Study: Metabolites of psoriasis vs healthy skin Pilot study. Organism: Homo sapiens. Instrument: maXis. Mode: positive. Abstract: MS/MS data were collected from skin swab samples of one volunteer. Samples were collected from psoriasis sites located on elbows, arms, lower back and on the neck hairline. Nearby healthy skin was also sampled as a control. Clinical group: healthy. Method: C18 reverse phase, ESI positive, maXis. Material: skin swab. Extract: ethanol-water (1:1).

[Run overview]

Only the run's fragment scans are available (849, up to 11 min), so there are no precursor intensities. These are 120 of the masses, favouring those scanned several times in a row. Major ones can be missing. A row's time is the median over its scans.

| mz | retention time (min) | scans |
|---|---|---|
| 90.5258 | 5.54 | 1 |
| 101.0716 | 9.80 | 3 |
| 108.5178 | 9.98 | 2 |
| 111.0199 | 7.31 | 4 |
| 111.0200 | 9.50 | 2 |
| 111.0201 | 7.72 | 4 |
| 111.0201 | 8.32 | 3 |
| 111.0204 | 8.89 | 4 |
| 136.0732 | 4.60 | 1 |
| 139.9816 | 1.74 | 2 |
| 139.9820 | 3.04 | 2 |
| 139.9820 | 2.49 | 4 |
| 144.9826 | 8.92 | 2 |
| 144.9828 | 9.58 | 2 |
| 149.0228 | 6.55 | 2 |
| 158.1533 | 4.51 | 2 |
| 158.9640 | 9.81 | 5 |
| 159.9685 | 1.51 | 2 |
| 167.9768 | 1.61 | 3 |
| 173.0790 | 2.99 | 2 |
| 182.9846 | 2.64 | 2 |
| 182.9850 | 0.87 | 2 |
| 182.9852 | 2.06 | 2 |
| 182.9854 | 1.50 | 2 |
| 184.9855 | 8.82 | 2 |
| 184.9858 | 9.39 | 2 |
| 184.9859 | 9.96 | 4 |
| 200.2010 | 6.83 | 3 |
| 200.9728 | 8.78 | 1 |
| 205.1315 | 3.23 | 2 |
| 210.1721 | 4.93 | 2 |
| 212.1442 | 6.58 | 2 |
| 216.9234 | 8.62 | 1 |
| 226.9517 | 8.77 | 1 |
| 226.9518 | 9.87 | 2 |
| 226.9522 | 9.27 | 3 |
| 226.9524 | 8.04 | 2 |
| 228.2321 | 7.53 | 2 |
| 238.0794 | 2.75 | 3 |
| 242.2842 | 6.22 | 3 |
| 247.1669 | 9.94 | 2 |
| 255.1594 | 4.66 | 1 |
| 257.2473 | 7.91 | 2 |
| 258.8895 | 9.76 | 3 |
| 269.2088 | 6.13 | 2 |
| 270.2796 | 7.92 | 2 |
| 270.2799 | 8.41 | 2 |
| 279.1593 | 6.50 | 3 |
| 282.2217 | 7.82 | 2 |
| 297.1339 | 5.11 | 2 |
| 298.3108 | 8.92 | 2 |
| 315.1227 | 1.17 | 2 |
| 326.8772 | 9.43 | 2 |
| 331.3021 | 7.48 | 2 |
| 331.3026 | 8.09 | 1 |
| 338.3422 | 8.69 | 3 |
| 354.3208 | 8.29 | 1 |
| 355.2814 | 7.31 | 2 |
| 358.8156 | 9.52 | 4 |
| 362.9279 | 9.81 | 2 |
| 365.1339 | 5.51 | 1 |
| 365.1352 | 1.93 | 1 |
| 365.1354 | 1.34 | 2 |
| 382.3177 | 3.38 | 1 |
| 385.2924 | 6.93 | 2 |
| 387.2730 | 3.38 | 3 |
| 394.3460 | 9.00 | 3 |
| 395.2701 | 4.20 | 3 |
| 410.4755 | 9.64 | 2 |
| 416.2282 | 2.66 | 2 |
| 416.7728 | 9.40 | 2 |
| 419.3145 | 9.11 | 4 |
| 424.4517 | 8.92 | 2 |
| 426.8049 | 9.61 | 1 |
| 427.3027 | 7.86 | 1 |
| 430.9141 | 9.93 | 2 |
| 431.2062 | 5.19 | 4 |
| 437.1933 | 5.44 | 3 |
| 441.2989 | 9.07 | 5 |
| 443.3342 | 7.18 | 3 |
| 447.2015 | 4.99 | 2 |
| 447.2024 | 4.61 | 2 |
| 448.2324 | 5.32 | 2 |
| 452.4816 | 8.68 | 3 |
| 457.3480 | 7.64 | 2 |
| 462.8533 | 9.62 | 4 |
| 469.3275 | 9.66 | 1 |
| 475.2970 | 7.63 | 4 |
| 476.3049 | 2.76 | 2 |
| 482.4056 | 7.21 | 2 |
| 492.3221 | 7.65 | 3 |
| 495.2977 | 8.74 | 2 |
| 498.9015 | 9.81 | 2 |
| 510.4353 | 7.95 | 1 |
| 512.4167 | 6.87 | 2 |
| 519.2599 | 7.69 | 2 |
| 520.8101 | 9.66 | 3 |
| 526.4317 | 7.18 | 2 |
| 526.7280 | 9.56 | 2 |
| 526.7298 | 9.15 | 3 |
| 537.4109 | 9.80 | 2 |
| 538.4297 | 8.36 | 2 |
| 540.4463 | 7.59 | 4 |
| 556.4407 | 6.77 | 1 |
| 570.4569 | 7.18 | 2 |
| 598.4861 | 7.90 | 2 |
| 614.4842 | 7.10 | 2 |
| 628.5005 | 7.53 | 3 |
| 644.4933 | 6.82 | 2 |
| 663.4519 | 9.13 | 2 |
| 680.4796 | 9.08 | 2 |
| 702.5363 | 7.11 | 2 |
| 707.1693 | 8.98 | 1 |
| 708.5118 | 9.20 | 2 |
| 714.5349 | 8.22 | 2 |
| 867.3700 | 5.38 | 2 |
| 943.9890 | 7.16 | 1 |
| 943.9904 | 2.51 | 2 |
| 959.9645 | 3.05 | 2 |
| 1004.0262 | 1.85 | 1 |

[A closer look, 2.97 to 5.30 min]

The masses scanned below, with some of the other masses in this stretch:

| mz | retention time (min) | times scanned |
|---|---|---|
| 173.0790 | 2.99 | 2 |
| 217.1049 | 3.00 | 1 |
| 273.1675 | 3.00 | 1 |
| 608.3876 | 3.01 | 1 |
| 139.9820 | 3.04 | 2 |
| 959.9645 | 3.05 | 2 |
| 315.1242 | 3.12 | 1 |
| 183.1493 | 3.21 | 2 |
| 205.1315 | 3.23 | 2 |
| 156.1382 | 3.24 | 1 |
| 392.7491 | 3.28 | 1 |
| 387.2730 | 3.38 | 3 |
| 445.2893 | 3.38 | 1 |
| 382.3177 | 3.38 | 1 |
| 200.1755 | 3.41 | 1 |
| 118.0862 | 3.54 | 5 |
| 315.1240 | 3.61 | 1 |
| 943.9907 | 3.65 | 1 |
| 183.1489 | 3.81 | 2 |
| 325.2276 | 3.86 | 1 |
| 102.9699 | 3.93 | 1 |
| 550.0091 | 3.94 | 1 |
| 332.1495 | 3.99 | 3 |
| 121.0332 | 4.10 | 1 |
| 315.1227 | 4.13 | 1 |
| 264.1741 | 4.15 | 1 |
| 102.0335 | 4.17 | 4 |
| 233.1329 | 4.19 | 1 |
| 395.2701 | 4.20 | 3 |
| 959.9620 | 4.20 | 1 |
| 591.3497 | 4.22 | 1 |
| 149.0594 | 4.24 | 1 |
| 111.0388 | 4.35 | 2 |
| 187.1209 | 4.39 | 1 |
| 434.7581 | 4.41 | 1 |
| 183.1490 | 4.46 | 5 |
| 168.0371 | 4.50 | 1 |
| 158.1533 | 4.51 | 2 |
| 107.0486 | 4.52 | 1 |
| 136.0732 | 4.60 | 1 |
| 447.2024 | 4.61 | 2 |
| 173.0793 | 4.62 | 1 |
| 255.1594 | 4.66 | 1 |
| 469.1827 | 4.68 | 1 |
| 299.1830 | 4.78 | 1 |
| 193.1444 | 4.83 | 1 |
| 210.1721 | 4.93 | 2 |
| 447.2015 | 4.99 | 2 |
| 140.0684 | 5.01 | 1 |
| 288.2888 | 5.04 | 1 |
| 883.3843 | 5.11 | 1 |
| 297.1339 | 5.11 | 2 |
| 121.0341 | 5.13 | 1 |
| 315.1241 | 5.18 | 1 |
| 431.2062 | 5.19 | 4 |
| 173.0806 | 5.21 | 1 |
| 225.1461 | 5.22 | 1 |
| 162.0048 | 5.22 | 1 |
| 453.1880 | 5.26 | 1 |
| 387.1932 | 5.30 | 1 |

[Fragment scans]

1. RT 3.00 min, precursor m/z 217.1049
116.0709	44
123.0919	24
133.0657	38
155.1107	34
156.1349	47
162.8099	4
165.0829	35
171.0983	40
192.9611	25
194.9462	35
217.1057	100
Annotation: Neutral losses: CH2O2 to 171.0983.

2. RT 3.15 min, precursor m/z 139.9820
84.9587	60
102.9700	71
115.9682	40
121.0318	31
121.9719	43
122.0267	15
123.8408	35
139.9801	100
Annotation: Likely inorganic or metal-containing ion.

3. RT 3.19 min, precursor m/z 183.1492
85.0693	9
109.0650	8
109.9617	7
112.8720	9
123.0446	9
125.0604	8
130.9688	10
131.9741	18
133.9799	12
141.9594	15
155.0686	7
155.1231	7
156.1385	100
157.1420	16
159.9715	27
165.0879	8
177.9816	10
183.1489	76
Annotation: Tentative composition C10H19N2O+.
Peak formulas, by exact mass:
109.0650 = C7H9O+ (loss of C3H10N2)
156.1385 = C9H18NO+ (loss of HCN)
183.1489 = precursor

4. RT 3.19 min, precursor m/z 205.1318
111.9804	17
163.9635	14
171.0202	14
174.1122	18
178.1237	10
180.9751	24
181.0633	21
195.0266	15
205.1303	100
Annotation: Tentative composition C10H18N2NaO+. This ion alone may not settle the call.

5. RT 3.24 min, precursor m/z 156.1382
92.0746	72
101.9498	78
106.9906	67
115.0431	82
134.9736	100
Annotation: Tentative composition C9H18NO+. Some main peaks are unassigned, so the spectrum may be mixed.

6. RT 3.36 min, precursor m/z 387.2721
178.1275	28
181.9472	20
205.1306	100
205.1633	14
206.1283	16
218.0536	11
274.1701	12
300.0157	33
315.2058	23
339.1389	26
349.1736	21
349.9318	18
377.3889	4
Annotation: Tentative composition C20H36N4NaO2+. This scan alone may not settle the call.

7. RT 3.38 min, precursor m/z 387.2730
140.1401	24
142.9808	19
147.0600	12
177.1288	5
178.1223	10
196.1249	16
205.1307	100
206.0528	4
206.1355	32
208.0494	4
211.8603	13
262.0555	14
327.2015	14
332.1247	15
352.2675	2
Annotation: Composition C20H36N4NaO2+; not identified further. This scan alone may not settle the call.

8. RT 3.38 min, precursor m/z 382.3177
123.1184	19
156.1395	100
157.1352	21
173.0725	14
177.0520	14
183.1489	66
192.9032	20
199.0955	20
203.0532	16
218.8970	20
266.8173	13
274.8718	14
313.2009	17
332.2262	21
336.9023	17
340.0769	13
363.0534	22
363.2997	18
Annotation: Tentative composition C20H40N5O2+. This ion alone may not settle the call. Some main peaks are unassigned, so the spectrum may be mixed.

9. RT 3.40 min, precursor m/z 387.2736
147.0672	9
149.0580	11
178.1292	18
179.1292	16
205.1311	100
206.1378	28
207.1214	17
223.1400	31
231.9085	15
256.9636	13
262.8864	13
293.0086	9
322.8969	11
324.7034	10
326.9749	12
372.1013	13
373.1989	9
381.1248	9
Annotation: Composition C20H36N4NaO2+; not identified further. This scan alone may not settle the call.

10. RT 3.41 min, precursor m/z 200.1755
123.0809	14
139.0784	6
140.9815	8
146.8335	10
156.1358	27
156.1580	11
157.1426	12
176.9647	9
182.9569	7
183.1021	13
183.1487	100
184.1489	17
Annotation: Tentative composition C10H22N3O+. The call may need more than this one scan.
Chance of each structure for C10H18N2O [M+NH4]+:
N-(1-cyano-2-methylpropyl)-2,2-dimethylpropanamide, CC(C)C(C#N)NC(=O)C(C)(C)C: 0.11
N-(2-cyanobutan-2-yl)-2,2-dimethylpropanamide, CCC(C)(C#N)NC(=O)C(C)(C)C: 0.07
N-(1-cyanobutyl)-2,2-dimethylpropanamide, CCCC(C#N)NC(=O)C(C)(C)C: 0.05
N-(1-cyano-2-methylpropyl)-3-methylbutanamide, CC(C)CC(=O)NC(C#N)C(C)C: 0.04
none of these: 0.73
Peak formulas, by exact mass:
183.1487 = C10H19N2O+ (loss of NH3)

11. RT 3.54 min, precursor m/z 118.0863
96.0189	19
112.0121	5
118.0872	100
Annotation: Tentative composition C5H12NO2+. This scan alone may not settle the call.

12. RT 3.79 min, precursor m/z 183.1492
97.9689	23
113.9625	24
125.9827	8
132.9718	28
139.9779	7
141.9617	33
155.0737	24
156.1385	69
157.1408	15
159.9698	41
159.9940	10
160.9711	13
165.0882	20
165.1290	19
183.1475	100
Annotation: Neutral losses: HCN to 156.1385.

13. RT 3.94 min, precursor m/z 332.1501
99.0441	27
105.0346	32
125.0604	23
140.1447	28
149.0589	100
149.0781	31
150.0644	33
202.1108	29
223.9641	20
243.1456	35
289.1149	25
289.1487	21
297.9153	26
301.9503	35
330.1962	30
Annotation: Tentative composition C18H22NO5+.

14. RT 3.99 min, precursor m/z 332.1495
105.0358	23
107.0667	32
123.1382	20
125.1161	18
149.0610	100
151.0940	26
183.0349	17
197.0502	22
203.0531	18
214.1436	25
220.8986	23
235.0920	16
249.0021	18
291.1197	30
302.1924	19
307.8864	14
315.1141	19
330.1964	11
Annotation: Tentative composition C18H22NO5+. Some main peaks are unassigned, so the spectrum may be mixed.

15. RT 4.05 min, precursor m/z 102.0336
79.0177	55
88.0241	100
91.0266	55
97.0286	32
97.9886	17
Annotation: No annotation.

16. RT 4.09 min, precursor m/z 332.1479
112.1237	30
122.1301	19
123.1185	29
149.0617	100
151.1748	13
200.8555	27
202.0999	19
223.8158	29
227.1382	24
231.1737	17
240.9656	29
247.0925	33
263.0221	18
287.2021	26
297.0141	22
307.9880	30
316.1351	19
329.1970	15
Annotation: Tentative composition C18H22NO5+. This scan alone may not settle the call. Some main peaks are unassigned, so the spectrum may be mixed.

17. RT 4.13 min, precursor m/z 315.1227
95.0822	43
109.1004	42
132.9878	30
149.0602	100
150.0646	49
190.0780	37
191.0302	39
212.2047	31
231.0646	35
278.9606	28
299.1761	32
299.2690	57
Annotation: Tentative composition C18H19O5+. Some main peaks are unassigned, so the spectrum may be mixed.

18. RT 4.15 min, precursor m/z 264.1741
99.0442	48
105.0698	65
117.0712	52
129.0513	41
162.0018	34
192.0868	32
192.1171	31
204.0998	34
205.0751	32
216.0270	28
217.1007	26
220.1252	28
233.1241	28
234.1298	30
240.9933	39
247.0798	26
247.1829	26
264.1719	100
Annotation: Unassigned.

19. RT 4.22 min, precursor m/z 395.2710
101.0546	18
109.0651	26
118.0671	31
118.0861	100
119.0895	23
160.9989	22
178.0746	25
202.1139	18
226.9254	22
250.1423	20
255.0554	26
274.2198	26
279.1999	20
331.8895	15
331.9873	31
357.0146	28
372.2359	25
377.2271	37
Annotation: No annotation.

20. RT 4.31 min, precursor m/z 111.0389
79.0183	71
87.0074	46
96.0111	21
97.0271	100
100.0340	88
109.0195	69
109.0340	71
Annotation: Unassigned.

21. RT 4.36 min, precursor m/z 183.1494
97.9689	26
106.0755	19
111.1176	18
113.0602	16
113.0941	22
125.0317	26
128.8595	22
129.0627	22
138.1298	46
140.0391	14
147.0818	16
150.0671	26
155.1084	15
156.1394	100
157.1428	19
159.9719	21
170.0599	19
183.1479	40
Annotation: Tentative composition C10H19N2O+. The call may need more than this one scan. Some main peaks are unassigned, so the spectrum may be mixed.

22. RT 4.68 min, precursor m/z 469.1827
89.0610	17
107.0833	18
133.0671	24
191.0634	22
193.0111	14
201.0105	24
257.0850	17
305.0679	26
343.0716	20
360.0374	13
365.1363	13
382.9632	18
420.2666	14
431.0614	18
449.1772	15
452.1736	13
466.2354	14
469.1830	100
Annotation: Tentative composition C24H30NaO8+. This ion alone may not settle the call. Some main peaks are unassigned, so the spectrum may be mixed.

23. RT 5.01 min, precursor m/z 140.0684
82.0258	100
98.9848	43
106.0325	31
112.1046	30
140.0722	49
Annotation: Ion C5H11NNaO2+, likely [M+Na]+ of C5H11NO2; structure open.

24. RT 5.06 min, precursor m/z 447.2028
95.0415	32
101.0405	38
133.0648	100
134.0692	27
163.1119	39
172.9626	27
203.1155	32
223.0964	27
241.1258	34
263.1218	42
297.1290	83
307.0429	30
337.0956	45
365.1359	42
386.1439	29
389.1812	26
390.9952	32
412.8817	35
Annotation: Tentative composition C24H31O8+. This scan alone may not settle the call. Some main peaks are unassigned, so the spectrum may be mixed.

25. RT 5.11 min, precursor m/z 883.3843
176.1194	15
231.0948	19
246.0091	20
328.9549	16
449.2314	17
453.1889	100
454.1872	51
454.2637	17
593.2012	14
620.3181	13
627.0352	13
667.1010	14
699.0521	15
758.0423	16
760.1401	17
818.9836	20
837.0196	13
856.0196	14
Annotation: Tentative composition C48H49F2N10O5+. This scan alone may not settle the call.
Peak formulas, by exact mass:
176.1194 = C7H15FN3O+

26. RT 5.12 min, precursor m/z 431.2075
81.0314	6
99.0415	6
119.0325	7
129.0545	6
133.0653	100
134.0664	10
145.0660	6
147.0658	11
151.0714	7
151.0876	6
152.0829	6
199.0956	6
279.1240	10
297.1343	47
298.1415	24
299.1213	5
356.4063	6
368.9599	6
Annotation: Tentative composition C24H31O7+.
Peak formulas, by exact mass:
129.0545 = C6H9O3+
133.0653 = C9H9O+
147.0658 = C6H11O4+
199.0956 = C10H15O4+
297.1343 = C15H21O6+
298.1415 = C15H22O6+•

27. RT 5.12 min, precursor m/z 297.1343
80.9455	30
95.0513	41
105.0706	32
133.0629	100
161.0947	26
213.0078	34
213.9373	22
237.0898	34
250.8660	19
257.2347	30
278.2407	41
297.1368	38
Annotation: Tentative composition C15H21O6+. This scan alone may not settle the call. Some main peaks are unassigned, so the spectrum may be mixed.

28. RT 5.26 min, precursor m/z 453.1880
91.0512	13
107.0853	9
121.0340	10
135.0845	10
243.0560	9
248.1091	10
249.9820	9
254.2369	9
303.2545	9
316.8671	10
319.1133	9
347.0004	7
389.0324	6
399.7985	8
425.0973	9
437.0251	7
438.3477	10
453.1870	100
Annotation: Tentative composition C24H30NaO7+. This ion alone may not settle the call.

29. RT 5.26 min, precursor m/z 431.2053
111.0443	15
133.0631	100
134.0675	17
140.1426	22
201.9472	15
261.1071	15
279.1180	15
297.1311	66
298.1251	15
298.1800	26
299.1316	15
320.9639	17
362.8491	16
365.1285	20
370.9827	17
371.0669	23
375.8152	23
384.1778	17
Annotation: Tentative composition C24H31O7+. This scan alone may not settle the call. Some main peaks are unassigned, so the spectrum may be mixed.

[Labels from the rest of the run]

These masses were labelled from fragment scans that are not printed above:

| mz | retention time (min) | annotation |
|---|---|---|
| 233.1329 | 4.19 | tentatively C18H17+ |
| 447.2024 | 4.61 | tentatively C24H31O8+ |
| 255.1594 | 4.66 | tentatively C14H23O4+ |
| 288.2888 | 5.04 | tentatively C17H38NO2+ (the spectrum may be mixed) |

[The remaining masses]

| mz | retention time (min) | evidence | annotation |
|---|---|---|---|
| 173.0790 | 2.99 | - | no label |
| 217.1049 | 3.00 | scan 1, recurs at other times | no label (perhaps background, or a peak's tail) |
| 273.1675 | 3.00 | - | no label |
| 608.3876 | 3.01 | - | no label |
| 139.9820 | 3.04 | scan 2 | probably an inorganic or metal-containing ion |
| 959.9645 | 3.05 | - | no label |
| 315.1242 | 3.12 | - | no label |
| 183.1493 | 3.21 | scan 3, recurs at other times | tentatively C10H19N2O+ (perhaps background, or a peak's tail) |
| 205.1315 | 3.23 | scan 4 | tentatively C10H18N2NaO+ |
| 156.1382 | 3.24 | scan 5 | tentatively C9H18NO+ (the spectrum may be mixed) |
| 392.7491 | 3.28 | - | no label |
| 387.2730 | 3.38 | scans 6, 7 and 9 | tentatively C20H36N4NaO2+ |
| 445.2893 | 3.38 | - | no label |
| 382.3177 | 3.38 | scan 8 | tentatively C20H40N5O2+ (the spectrum may be mixed) |
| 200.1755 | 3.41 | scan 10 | tentatively C10H22N3O+ |
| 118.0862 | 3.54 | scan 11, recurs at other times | tentatively C5H12NO2+ (perhaps background, or a peak's tail) |
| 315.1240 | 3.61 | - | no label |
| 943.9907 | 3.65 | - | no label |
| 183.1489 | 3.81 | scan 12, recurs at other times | no label (perhaps background, or a peak's tail) |
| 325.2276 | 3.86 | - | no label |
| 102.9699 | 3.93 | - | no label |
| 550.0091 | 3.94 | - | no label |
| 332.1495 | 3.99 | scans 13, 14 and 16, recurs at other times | tentatively C18H22NO5+ (perhaps background, or a peak's tail) |
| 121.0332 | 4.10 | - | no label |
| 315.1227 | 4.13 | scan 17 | tentatively C18H19O5+ (the spectrum may be mixed) |
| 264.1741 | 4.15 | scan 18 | no label |
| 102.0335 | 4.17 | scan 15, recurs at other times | no label (perhaps background, or a peak's tail) |
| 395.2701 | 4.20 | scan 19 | no label |
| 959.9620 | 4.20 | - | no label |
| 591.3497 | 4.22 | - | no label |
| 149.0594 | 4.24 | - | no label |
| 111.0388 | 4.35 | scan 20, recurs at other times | no label (perhaps background, or a peak's tail) |
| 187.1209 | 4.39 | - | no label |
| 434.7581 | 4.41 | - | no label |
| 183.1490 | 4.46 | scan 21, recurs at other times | tentatively C10H19N2O+ (the spectrum may be mixed) (perhaps background, or a peak's tail) |
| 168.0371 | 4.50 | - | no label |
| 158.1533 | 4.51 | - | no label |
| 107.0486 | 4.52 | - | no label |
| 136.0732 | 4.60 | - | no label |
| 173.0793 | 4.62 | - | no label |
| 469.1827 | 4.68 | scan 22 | tentatively C24H30NaO8+ (the spectrum may be mixed) |
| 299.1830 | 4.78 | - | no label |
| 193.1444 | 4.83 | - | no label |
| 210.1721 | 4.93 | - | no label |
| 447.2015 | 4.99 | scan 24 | tentatively C24H31O8+ (the spectrum may be mixed) |
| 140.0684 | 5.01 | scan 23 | probably C5H11NO2 [M+Na]+ |
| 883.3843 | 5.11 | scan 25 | tentatively C48H49F2N10O5+ |
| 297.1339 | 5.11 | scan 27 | tentatively C15H21O6+ (the spectrum may be mixed) |
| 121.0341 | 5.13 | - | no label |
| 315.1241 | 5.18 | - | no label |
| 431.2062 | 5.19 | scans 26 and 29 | tentatively C24H31O7+ |
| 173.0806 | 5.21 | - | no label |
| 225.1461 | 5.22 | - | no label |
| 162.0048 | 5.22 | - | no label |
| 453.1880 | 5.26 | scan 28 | tentatively C24H30NaO7+ |
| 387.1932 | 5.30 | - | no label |